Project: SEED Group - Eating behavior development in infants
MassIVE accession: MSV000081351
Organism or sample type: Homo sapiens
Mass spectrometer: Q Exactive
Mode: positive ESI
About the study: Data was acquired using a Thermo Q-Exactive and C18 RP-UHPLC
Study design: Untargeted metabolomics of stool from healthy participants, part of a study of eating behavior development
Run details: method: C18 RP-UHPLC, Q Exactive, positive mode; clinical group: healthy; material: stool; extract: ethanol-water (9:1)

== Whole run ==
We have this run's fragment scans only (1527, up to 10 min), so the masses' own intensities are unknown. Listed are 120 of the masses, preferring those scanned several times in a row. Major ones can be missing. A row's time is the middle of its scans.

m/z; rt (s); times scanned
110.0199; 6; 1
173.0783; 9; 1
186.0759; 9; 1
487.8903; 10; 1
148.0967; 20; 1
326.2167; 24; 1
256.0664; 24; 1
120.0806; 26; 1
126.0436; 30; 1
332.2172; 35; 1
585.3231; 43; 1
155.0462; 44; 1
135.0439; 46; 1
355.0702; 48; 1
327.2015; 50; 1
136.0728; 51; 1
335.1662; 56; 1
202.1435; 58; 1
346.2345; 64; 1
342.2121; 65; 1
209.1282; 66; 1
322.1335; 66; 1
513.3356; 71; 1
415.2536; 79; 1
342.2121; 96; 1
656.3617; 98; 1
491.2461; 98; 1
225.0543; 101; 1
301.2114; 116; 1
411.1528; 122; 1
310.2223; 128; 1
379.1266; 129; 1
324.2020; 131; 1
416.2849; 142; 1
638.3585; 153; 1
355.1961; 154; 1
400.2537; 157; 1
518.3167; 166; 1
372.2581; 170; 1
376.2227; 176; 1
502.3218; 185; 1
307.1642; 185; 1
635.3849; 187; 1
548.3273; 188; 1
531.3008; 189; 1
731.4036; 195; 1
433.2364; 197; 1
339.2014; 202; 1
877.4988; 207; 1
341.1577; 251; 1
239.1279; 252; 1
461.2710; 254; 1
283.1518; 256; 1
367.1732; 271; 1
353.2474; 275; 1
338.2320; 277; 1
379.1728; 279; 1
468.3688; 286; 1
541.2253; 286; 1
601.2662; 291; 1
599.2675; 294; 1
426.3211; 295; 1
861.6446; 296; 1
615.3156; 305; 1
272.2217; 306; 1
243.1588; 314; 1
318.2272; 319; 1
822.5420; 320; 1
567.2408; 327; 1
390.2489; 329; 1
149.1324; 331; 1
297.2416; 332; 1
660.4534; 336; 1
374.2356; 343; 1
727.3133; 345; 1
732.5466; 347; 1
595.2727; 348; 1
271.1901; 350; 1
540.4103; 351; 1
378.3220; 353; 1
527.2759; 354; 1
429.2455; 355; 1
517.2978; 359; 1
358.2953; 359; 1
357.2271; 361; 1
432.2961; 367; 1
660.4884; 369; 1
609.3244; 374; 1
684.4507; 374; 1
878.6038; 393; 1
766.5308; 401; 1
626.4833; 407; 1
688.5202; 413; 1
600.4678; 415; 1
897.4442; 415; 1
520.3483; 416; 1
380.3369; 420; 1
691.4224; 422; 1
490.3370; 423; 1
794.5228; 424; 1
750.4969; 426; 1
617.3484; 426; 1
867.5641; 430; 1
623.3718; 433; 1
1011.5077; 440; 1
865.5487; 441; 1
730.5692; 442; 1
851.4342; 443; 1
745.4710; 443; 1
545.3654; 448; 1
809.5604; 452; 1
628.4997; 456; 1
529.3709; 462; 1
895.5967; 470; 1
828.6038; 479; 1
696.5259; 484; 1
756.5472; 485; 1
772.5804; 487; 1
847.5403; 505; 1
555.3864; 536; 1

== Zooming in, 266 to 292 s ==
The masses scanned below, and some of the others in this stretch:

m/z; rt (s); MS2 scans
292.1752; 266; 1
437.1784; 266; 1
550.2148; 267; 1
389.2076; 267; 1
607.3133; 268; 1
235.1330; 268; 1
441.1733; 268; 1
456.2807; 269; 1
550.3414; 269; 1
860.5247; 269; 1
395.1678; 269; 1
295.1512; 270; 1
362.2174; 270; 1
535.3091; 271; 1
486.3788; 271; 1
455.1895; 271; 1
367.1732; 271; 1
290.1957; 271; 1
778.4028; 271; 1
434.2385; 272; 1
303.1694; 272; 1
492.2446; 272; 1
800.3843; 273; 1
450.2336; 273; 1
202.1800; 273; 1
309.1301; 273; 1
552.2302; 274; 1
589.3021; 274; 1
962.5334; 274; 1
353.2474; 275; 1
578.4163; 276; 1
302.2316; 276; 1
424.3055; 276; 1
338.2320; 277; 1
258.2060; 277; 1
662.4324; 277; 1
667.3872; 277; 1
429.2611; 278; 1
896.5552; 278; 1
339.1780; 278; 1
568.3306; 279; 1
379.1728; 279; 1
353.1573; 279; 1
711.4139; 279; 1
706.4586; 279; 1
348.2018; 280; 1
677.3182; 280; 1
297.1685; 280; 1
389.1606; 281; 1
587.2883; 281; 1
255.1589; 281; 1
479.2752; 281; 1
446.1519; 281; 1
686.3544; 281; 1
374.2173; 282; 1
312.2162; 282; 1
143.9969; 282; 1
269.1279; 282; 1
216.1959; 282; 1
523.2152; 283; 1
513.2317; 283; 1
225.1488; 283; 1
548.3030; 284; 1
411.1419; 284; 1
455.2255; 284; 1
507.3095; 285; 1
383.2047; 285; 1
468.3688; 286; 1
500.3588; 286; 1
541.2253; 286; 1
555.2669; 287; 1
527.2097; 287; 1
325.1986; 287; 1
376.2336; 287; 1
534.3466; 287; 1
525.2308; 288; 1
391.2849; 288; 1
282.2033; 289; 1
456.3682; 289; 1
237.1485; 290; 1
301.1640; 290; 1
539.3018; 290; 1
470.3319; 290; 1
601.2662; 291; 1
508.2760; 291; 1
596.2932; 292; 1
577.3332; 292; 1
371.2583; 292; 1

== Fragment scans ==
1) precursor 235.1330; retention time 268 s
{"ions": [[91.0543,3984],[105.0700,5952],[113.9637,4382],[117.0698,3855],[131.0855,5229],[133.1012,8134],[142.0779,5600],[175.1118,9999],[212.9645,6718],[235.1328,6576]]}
Composition C14H19O3+; not identified further. Possibly formed in the source.
Peak assignments: m/z 235.1328 C14H19O3+ precursor | m/z 175.1118 C12H15O+ (loss of C2H4O2) | m/z 142.0779 C11H10+• | m/z 131.0855 C10H11+ (loss of C4H8O3) | m/z 117.0698 C9H9+ (loss of C5H10O3) | m/z 105.0700 C8H9+ (loss of C6H10O3) | m/z 91.0543 C7H7+ (loss of C7H12O3)

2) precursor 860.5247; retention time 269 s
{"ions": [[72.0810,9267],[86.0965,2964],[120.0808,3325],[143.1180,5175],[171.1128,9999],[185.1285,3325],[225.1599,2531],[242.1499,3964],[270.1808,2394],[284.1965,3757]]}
Fragments with one fitting formula: 171.1128 C8H15N2O2+, 143.1180 C7H15N2O+, 120.0808 C8H10N+, 86.0965 C5H12N+, 72.0810 C4H10N+. Possible markers: 120.0808 (phenylalanine immonium), 86.0965 (leucine or isoleucine immonium).

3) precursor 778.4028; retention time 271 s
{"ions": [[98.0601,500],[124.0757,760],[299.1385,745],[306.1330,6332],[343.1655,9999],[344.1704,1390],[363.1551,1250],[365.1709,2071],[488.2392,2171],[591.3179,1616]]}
Fragments with one fitting formula: 124.0757 C7H10NO+, 98.0601 C5H8NO+.

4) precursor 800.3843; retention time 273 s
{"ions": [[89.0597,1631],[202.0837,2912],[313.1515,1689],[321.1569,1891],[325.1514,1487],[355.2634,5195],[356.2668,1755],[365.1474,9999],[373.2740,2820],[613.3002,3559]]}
Fragments with one fitting formula: 89.0597 C4H9O2+. Possible markers: 89.0597 (polyethylene glycol unit).

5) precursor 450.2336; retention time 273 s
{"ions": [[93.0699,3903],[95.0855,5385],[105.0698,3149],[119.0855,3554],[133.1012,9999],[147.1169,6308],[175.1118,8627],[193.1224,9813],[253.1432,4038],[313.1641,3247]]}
C20H36NO10+; most likely C20H32O10 as [M+NH4]+. No structure assigned.
Peak assignments: m/z 313.1641 C16H25O6+ (loss of C4H11NO4) | m/z 253.1432 C14H21O4+ (loss of C6H15NO6) | m/z 193.1224 C12H17O2+ | m/z 175.1118 C12H15O+ | m/z 147.1169 C11H15+ | m/z 119.0855 C9H11+ | m/z 105.0698 C8H9+ | m/z 95.0855 C7H11+ | m/z 93.0699 C7H9+

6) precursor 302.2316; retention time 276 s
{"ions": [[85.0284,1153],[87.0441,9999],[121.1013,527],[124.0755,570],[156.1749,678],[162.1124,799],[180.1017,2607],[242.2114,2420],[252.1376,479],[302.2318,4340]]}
Tentative composition C16H32NO4+. This scan alone may not settle the call.
Peak assignments: m/z 302.2318 C16H32NO4+ precursor | m/z 242.2114 C14H28NO2+ (loss of C2H4O2) | m/z 162.1124 C7H16NO3+ (loss of C9H16O) | m/z 156.1749 C10H22N+ (loss of C6H10O4) | m/z 124.0755 C7H10NO+ | m/z 121.1013 C9H13+ | m/z 87.0441 C4H7O2+ | m/z 85.0284 C4H5O2+

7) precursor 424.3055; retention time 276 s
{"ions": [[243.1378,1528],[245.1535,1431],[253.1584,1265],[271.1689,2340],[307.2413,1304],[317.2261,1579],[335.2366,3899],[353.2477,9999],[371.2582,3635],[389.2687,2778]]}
[M+NH4]+ of C24H38O5; best candidate, uncertain: 7-Ketodeoxycholic acid, CC(CCC(=O)O)C1CCC2C3C(=O)CC4CC(O)CCC4(C)C3CC(O)C12C. Likely class: Steroids and steroid derivatives.
Peak assignments: m/z 389.2687 C24H37O4+ (loss of H2O + NH3) | m/z 371.2582 C24H35O3+ (loss of 2 H2O + NH3) | m/z 353.2477 C24H33O2+ | m/z 335.2366 C24H31O+ | m/z 307.2413 C23H31+
Possible structures for C24H38O5 [M+NH4]+ (probability): 7-Ketodeoxycholic acid, CC(CCC(=O)O)C1CCC2C3C(=O)CC4CC(O)CCC4(C)C3CC(O)C12C (0.66) | none of these (0.34)

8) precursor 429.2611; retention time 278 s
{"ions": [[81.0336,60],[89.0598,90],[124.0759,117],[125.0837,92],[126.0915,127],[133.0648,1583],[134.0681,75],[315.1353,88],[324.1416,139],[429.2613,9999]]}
Elutes with scan 7, and together they fit one molecule, C24H38O5, as [M+NH4]+ there and [M+Na]+ here. Going by this scan only: Tentatively 3-alpha-7-beta-12-keto, CC(CCC(=O)O)C1CCC2C3C(O)CC4CC(O)CCC4(C)C3CC(=O)C12C or a related isomer (C24H38O5, [M+Na]+). This ion alone may not settle the call.
Peak assignments: m/z 429.2613 C24H38NaO5+ precursor | m/z 133.0648 C9H9O+

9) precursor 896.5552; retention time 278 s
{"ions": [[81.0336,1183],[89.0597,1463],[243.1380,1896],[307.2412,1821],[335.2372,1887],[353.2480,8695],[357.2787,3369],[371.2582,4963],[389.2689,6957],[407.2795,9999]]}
Fragments with one fitting formula: 89.0597 C4H9O2+, 81.0336 C5H5O+.

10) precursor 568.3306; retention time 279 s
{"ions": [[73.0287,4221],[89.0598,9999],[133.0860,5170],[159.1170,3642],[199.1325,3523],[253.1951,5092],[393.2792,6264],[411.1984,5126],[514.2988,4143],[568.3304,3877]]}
Composition C30H50NO7S+; not identified further. This scan alone may not settle the call.
Peak assignments: m/z 568.3304 C30H50NO7S+ precursor | m/z 514.2988 C30H44NO4S+ (loss of 3 H2O) | m/z 393.2792 C27H37O2+ | m/z 253.1951 C19H25+ | m/z 199.1325 C11H19O3+ | m/z 159.1170 C12H15+ | m/z 73.0287 C3H5O2+

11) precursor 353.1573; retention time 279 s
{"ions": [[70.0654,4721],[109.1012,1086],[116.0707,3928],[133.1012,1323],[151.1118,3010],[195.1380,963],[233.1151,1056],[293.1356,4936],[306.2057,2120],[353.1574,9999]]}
Mass differences fit C2H4O2 to 293.1356. Fragments with one fitting formula: 151.1118 C10H15O+, 116.0707 C5H10NO2+, 109.1012 C8H13+, 70.0654 C4H8N+. Possible markers: 70.0654 (proline immonium).

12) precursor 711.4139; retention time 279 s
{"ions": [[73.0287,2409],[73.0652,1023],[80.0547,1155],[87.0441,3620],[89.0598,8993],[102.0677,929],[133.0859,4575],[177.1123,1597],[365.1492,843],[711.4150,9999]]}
C32H64NaO15+; most likely C32H64O15 as [M+Na]+. No structure assigned. This ion alone may not settle the call.
Peak assignments: m/z 711.4150 C32H64NaO15+ precursor | m/z 177.1123 C8H17O4+ | m/z 89.0598 C4H9O2+ | m/z 87.0441 C4H7O2+ | m/z 73.0652 C4H9O+ | m/z 73.0287 C3H5O2+

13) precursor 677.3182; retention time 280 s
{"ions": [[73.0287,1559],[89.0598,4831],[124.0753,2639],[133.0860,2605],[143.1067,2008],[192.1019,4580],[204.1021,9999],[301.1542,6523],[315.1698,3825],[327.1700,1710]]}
Fragments with one fitting formula: 143.1067 C8H15O2+, 89.0598 C4H9O2+, 73.0287 C3H5O2+. Possible markers: 89.0598 (polyethylene glycol unit).

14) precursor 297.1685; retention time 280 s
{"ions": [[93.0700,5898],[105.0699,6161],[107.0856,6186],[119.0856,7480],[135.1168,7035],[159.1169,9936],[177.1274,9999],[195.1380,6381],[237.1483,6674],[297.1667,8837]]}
Mass differences fit C2H4O2 to 237.1483, C6H10O5 to 135.1168. Formula candidates: C16H25O5+ 0.52. If C16H25O5+: assigned ions: 237.1483 C14H21O3+, 195.1380 C12H19O2+, 177.1274 C12H17O+, 159.1169 C12H15+, 135.1168 C10H15+, 119.0856 C9H11+, 107.0856 C8H11+, 105.0699 C8H9+, 93.0700 C7H9+. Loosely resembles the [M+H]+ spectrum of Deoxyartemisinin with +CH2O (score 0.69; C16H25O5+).

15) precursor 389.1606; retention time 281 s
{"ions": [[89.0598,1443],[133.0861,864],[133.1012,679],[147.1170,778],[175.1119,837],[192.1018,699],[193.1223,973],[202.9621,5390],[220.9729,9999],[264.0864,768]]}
Tentative composition C16H30NaO7S+.
Peak assignments: m/z 220.9729 C4H6NaO7S+ (loss of C12H24) | m/z 202.9621 C4H4NaO6S+ (loss of C12H26O) | m/z 193.1223 C12H17O2+ | m/z 175.1119 C12H15O+ | m/z 147.1170 C11H15+ | m/z 89.0598 C4H9O2+
Possible structures for C16H30O7S [M+Na]+ (probability): 1,4-di(hexan-2-yloxy)-1,4-dioxobutane-2-sulfonic acid, CCCCC(C)OC(=O)CC(C(=O)OC(C)CCCC)S(=O)(=O)O (0.10) | CC(C)CC(C)OC(=O)CC(C(=O)OC(C)CC(C)C)S(=O)(=O)O (0.05) | none of these (0.85)

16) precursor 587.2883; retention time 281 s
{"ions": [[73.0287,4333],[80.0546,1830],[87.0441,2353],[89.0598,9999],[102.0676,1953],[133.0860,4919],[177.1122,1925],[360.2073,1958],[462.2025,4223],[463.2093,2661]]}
C33H39N4O6+; most likely C33H38N4O6 as [M+H]+. No structure assigned. This scan alone may not settle the call.
Peak assignments: m/z 462.2025 C26H28N3O5+ (loss of C7H11NO) | m/z 360.2073 C23H26N3O+ | m/z 87.0441 C4H7O2+ | m/z 73.0287 C3H5O2+

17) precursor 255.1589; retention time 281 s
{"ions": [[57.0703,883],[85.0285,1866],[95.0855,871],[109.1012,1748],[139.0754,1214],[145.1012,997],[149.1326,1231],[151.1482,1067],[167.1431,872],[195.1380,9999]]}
C14H23O4+; most likely C14H22O4 as [M+H]+. No structure assigned.
Peak assignments: m/z 195.1380 C12H19O2+ (loss of C2H4O2) | m/z 167.1431 C11H19O+ (loss of C3H4O3) | m/z 151.1482 C11H19+ (loss of C3H4O4) | m/z 149.1326 C11H17+ (loss of C3H6O4) | m/z 145.1012 C11H13+ | m/z 139.0754 C8H11O2+ (loss of C6H12O2) | m/z 109.1012 C8H13+ (loss of C6H10O4) | m/z 95.0855 C7H11+ (loss of C7H12O4) | m/z 85.0285 C4H5O2+ (loss of C10H18O2) | m/z 57.0703 C4H9+ (loss of C10H14O4)

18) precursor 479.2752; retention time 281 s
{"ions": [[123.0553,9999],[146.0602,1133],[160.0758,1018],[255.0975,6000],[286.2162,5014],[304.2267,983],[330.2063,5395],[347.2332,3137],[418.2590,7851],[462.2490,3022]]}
Tentative composition C25H39N2O7+.
Peak assignments: m/z 462.2490 C25H36NO7+ (loss of NH3) | m/z 418.2590 C24H36NO5+ (loss of CH3NO2) | m/z 347.2332 C20H31N2O3+ (loss of C5H8O4) | m/z 330.2063 C20H28NO3+ (loss of C5H11NO4) | m/z 304.2267 C19H30NO2+ (loss of C6H9NO5) | m/z 286.2162 C19H28NO+ (loss of C6H11NO6) | m/z 255.0975 C11H15N2O5+ | m/z 160.0758 C10H10NO+ | m/z 146.0602 C9H8NO+ | m/z 123.0553 C6H7N2O+

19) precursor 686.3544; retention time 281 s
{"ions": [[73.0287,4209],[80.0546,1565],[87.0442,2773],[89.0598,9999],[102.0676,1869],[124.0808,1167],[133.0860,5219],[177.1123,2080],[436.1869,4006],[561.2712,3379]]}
Fragments with one fitting formula: 89.0598 C4H9O2+, 87.0442 C4H7O2+, 73.0287 C3H5O2+. Possible markers: 89.0598 (polyethylene glycol unit). Formula candidates: C37H52NO11+ 0.25.

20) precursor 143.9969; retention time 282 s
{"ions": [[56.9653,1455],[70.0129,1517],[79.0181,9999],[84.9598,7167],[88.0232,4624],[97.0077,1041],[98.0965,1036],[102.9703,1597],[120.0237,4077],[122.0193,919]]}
Fragments with one fitting formula: 79.0181 C5H3O+.

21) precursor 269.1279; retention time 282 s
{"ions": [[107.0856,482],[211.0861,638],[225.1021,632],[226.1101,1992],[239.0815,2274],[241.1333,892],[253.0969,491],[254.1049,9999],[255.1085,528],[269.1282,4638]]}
C16H17N2O2+; most likely C16H16N2O2 as [M+H]+. No structure assigned.
Peak assignments: m/z 269.1282 C16H17N2O2+ precursor | m/z 254.1049 C15H14N2O2+• | m/z 253.0969 C15H13N2O2+ (loss of CH4) | m/z 241.1333 C15H17N2O+ (loss of CO) | m/z 239.0815 C14H11N2O2+ (loss of C2H6) | m/z 226.1101 C14H14N2O+• | m/z 225.1021 C14H13N2O+ (loss of C2H4O) | m/z 211.0861 C13H11N2O+ (loss of C3H6O) | m/z 107.0856 C8H11+ (loss of C8H6N2O2)
Possible structures for C16H16N2O2 [M+H]+ (probability): C=C1C=C(C)c2cc3c(C)cc(O)nc3c(O)c2N1C (0.17) | CC1=CC(C)N2C(=O)C3=C4C(C)=CC(C)N4C(=O)C3=C12 (0.08) | CC1=C(C)CC2=C(C1)C(=O)c1nc(C)c(C)nc1C2=O (0.08) | CC1(C)C(=O)Nc2cc3c4c([nH]c3cc21)C(=O)CCC4 (in silico) (0.03) | none of these (0.64)

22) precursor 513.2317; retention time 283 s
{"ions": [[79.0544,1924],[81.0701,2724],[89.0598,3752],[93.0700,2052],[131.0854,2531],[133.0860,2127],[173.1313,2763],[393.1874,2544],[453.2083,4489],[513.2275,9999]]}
Fragments with one fitting formula: 131.0854 C10H11+, 93.0700 C7H9+, 89.0598 C4H9O2+, 81.0701 C6H9+, 79.0544 C6H7+. Possible markers: 89.0598 (polyethylene glycol unit).

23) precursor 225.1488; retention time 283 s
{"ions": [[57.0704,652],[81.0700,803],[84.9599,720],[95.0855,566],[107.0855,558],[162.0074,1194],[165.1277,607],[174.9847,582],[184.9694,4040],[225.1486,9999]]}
Tentative composition C13H21O3+.

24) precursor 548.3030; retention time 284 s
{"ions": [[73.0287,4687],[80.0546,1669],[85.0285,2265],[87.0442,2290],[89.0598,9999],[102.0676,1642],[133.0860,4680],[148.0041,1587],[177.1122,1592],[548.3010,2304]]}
Composition C30H46NO6S+; not identified further. This scan alone may not settle the call.
Peak assignments: m/z 548.3010 C30H46NO6S+ precursor | m/z 87.0442 C4H7O2+ | m/z 85.0285 C4H5O2+ | m/z 73.0287 C3H5O2+

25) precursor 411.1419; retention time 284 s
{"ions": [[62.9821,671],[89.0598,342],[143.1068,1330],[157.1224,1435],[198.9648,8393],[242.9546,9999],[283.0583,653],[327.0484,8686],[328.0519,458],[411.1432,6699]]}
Fragments with one fitting formula: 157.1224 C9H17O2+, 143.1068 C8H15O2+. Formula candidates: C16H28O10P+ 0.26.

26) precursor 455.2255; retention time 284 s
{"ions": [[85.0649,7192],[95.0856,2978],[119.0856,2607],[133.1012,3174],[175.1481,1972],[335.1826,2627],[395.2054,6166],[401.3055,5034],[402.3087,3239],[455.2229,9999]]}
C21H36NaO9+; most likely C21H36O9 as [M+Na]+. No structure assigned.
Peak assignments: m/z 455.2229 C21H36NaO9+ precursor | m/z 335.1826 C17H28NaO5+ (loss of C4H8O4) | m/z 175.1481 C13H19+ | m/z 119.0856 C9H11+ | m/z 95.0856 C7H11+ | m/z 85.0649 C5H9O+

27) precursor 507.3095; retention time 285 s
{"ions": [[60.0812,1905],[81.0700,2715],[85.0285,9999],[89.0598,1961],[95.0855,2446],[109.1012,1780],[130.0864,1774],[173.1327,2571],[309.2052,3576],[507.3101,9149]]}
Tentative composition C24H47N2O7S+. This ion alone may not settle the call.
Peak assignments: m/z 507.3101 C24H47N2O7S+ precursor | m/z 309.2052 C18H29O4+ | m/z 173.1327 C13H17+ | m/z 130.0864 C6H12NO2+ | m/z 109.1012 C8H13+ | m/z 95.0855 C7H11+ | m/z 85.0285 C4H5O2+ | m/z 81.0700 C6H9+ | m/z 60.0812 C3H10N+

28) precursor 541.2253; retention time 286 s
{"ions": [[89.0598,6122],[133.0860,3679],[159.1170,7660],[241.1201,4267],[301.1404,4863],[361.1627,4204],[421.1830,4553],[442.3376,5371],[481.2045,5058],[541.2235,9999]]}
Tentative composition C24H38NaO12+.
Peak assignments: m/z 541.2235 C24H38NaO12+ precursor | m/z 481.2045 C22H34NaO10+ (loss of C2H4O2) | m/z 421.1830 C20H30NaO8+ (loss of C4H8O4) | m/z 361.1627 C18H26NaO6+ (loss of C6H12O6) | m/z 301.1404 C16H22NaO4+ | m/z 241.1201 C14H18NaO2+ | m/z 159.1170 C12H15+ | m/z 89.0598 C4H9O2+

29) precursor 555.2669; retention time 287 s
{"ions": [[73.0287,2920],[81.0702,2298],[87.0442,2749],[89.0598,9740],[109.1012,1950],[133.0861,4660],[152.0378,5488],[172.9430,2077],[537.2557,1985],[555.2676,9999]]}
Mass differences fit H2O to 537.2557. Fragments with one fitting formula: 109.1012 C8H13+, 89.0598 C4H9O2+, 87.0442 C4H7O2+, 81.0702 C6H9+, 73.0287 C3H5O2+. Possible markers: 89.0598 (polyethylene glycol unit).

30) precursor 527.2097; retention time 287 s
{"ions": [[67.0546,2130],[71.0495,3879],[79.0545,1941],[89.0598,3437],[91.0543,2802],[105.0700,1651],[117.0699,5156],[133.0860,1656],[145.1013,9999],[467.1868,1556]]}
Fragments with one fitting formula: 145.1013 C11H13+, 117.0699 C9H9+, 105.0700 C8H9+, 91.0543 C7H7+, 89.0598 C4H9O2+, 79.0545 C6H7+, 71.0495 C4H7O+, 67.0546 C5H7+. Possible markers: 91.0543 (benzyl or tropylium), 89.0598 (polyethylene glycol unit). Formula candidates: C29H35O7S+ 0.30; C23H36NaO12+ 0.22; C20H35N2O14+ 0.12.

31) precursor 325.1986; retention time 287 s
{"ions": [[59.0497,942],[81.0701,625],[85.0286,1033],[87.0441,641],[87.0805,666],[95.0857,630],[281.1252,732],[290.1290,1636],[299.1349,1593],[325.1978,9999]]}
Fragments with one fitting formula: 95.0857 C7H11+, 87.0805 C5H11O+, 87.0441 C4H7O2+, 85.0286 C4H5O2+, 81.0701 C6H9+, 59.0497 C3H7O+.

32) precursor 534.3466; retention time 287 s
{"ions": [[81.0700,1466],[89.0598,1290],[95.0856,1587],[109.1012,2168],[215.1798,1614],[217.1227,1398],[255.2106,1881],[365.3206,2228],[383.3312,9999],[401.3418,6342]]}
Tentative composition C27H52NO7S+.
Peak assignments: m/z 255.2106 C19H27+ | m/z 217.1227 C14H17O2+ | m/z 215.1798 C16H23+ | m/z 109.1012 C8H13+ | m/z 95.0856 C7H11+ | m/z 81.0700 C6H9+

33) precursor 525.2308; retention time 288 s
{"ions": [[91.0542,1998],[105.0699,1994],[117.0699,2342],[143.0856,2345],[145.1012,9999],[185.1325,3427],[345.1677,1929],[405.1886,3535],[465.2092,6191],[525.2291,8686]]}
C24H38NaO11+; most likely C24H38O11 as [M+Na]+. No structure assigned.
Peak assignments: m/z 525.2291 C24H38NaO11+ precursor | m/z 465.2092 C22H34NaO9+ (loss of C2H4O2) | m/z 405.1886 C20H30NaO7+ (loss of C4H8O4) | m/z 345.1677 C18H26NaO5+ (loss of C6H12O6) | m/z 185.1325 C14H17+ | m/z 145.1012 C11H13+ | m/z 143.0856 C11H11+ | m/z 117.0699 C9H9+ | m/z 105.0699 C8H9+ | m/z 91.0542 C7H7+

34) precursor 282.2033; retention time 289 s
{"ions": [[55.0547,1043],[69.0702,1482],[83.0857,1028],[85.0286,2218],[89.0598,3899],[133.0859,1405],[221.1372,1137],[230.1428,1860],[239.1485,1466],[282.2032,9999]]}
Fragments with one fitting formula: 89.0598 C4H9O2+, 83.0857 C6H11+, 69.0702 C5H9+, 55.0547 C4H7+. Possible markers: 89.0598 (polyethylene glycol unit).

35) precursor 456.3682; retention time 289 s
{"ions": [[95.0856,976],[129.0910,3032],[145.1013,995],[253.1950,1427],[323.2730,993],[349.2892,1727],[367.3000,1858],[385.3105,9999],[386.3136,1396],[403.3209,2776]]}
Tentatively CC(O)C(O)CCC(C)C1CCC2C3C(O)CC4CC(O)CCC4(C)C3CC(O)C12C or a related isomer (C26H46O5, [M+NH4]+). Likely class: Steroids and steroid derivatives.
Peak assignments: m/z 403.3209 C26H43O3+ (loss of 2 H2O + NH3) | m/z 385.3105 C26H41O2+ | m/z 367.3000 C26H39O+ | m/z 323.2730 C24H35+ | m/z 145.1013 C11H13+ | m/z 129.0910 C7H13O2+ | m/z 95.0856 C7H11+
Possible structures for C26H46O5 [M+NH4]+ (probability): CC(O)C(O)CCC(C)C1CCC2C3C(O)CC4CC(O)CCC4(C)C3CC(O)C12C (0.22) | CC(CCC(O)CCO)C1CCC2C3C(O)CC4CC(O)CCC4(C)C3CC(O)C12C (0.13) | none of these (0.65)

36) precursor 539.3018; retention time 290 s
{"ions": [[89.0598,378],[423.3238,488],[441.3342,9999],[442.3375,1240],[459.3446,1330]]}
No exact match. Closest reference: a known compound, CC(CCC(CCO)OS(=O)(=O)O)C1CCC2C3C(O)CC4CC(O)CCC4(C)C3CC(O)C12C ([M+Na]+ 541.2806), shifted by -1.9793 (+CH2 -O). (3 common, 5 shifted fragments) That gives C27H48O7S ([M+Na]+). The link is tentative.
Peak assignments: m/z 459.3446 C27H48NaO4+ (loss of SO3) | m/z 441.3342 C27H46NaO3+ (loss of H2O4S)

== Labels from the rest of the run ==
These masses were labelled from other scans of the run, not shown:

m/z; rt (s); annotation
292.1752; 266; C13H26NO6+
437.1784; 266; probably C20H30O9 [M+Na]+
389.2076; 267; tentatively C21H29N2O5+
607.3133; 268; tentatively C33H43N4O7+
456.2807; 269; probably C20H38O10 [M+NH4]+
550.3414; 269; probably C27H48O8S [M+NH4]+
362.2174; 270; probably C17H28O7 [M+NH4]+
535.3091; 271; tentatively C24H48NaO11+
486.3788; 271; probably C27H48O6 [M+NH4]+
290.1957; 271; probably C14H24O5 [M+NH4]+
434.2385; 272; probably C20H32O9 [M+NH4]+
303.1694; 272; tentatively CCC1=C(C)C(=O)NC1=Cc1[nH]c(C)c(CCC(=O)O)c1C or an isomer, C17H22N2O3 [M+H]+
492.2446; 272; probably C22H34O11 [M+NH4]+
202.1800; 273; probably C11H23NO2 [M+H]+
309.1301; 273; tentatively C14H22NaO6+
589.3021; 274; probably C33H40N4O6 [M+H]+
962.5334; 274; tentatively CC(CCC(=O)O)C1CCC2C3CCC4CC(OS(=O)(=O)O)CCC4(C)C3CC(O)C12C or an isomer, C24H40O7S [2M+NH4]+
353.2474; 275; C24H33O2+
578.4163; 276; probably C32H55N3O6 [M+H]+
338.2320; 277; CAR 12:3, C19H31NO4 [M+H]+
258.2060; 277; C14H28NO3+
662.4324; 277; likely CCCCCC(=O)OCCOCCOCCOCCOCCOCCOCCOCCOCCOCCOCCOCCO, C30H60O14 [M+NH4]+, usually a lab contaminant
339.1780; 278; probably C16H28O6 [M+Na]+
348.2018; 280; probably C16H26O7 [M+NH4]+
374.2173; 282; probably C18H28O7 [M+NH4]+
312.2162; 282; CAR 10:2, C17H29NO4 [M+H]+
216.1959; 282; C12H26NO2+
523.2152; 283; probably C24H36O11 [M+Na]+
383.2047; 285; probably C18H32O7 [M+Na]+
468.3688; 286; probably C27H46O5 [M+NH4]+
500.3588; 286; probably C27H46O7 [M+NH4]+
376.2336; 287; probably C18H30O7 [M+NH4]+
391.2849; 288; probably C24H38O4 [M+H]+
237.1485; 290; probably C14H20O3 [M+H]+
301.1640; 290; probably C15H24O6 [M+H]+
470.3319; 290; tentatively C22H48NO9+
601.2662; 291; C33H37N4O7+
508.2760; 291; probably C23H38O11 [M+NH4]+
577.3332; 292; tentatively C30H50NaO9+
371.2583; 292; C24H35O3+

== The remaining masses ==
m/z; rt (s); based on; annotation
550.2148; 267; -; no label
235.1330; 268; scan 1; C14H19O3+
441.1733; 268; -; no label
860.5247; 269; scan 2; no label
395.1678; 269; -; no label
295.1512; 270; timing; probably [M+Na]+ of the molecule that gives 290.1957 (C14H24O5)
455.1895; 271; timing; probably [M+Na]+ of the molecule that gives 450.2336 (C20H32O10)
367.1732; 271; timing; probably [M+Na]+ of the molecule that gives 362.2174 (C17H28O7)
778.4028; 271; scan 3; no label
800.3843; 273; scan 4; no label
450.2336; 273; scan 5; probably C20H32O10 [M+NH4]+
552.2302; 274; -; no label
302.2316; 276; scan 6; tentatively C16H32NO4+
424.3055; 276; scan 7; tentatively 7-Ketodeoxycholic acid, C24H38O5 [M+NH4]+
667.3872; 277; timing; probably [M+Na]+ of the molecule that gives 662.4324 (C30H60O14), usually a lab contaminant
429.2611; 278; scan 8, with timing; tentatively 3-alpha-7-beta-12-keto or an isomer, C24H38O5 [M+Na]+, though it may just be [M+Na]+ of the molecule that gives 424.3055 (tentatively 7-Ketodeoxycholic acid)
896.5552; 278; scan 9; no label
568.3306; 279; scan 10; probably C30H50NO7S+
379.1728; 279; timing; probably [M+Na]+ of the molecule that gives 374.2173 (C18H28O7)
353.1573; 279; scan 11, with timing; probably [M+Na]+ of the molecule that gives 348.2018 (C16H26O7)
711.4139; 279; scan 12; probably C32H64O15 [M+Na]+
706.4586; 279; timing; probably [M+NH4]+ of the molecule that gives 711.4139 (C32H64O15)
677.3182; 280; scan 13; no label
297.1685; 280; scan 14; no label
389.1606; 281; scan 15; tentatively C16H30NaO7S+
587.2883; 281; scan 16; probably C33H38N4O6 [M+H]+
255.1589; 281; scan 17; probably C14H22O4 [M+H]+
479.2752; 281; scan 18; tentatively C25H39N2O7+
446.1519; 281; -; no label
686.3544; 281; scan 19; no label
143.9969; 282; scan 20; no label
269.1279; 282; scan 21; probably C16H16N2O2 [M+H]+
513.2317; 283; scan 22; no label
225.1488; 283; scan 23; tentatively C13H21O3+
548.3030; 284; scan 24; probably C30H46NO6S+
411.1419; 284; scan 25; no label
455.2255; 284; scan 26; probably C21H36O9 [M+Na]+
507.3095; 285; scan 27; tentatively C24H47N2O7S+
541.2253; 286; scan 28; tentatively C24H38NaO12+
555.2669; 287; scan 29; no label
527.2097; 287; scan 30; no label
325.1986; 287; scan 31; no label
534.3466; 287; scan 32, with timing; probably [M+NH4]+ of the molecule that gives 539.3018 (C27H48O7S)
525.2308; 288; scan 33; probably C24H38O11 [M+Na]+
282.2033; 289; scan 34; no label
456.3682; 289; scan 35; tentatively CC(O)C(O)CCC(C)C1CCC2C3C(O)CC4CC(O)CCC4(C)C3CC(O)C12C or an isomer, C26H46O5 [M+NH4]+
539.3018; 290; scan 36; probably C27H48O7S [M+Na]+
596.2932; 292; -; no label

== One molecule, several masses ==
- At 270 s, 2 masses probably come from one molecule, C17H28O7: 362.2174 [M+NH4]+ and 367.1732 [M+Na]+.
- At 271 s, 2 masses probably come from one molecule, C14H24O5: 290.1957 [M+NH4]+ and 295.1512 [M+Na]+.
- At 273 s, 2 masses probably come from one molecule, C20H32O10: 450.2336 [M+NH4]+ and 455.1895 [M+Na]+.
- At 277 s, 2 masses probably come from one molecule, likely CCCCCC(=O)OCCOCCOCCOCCOCCOCCOCCOCCOCCOCCOCCOCCO (C30H60O14), usually a lab contaminant: 662.4324 [M+NH4]+ and 667.3872 [M+Na]+.
- At 279 s, 2 masses probably come from one molecule, C32H64O15: 711.4139 [M+Na]+ and 706.4586 [M+NH4]+.
- At 280 s, 2 masses probably come from one molecule, C16H26O7: 348.2018 [M+NH4]+ and 353.1573 [M+Na]+.
- At 282 s, 2 masses probably come from one molecule, C18H28O7: 374.2173 [M+NH4]+ and 379.1728 [M+Na]+.
- At 290 s, 2 masses probably come from one molecule, C27H48O7S: 539.3018 [M+Na]+ and 534.3466 [M+NH4]+.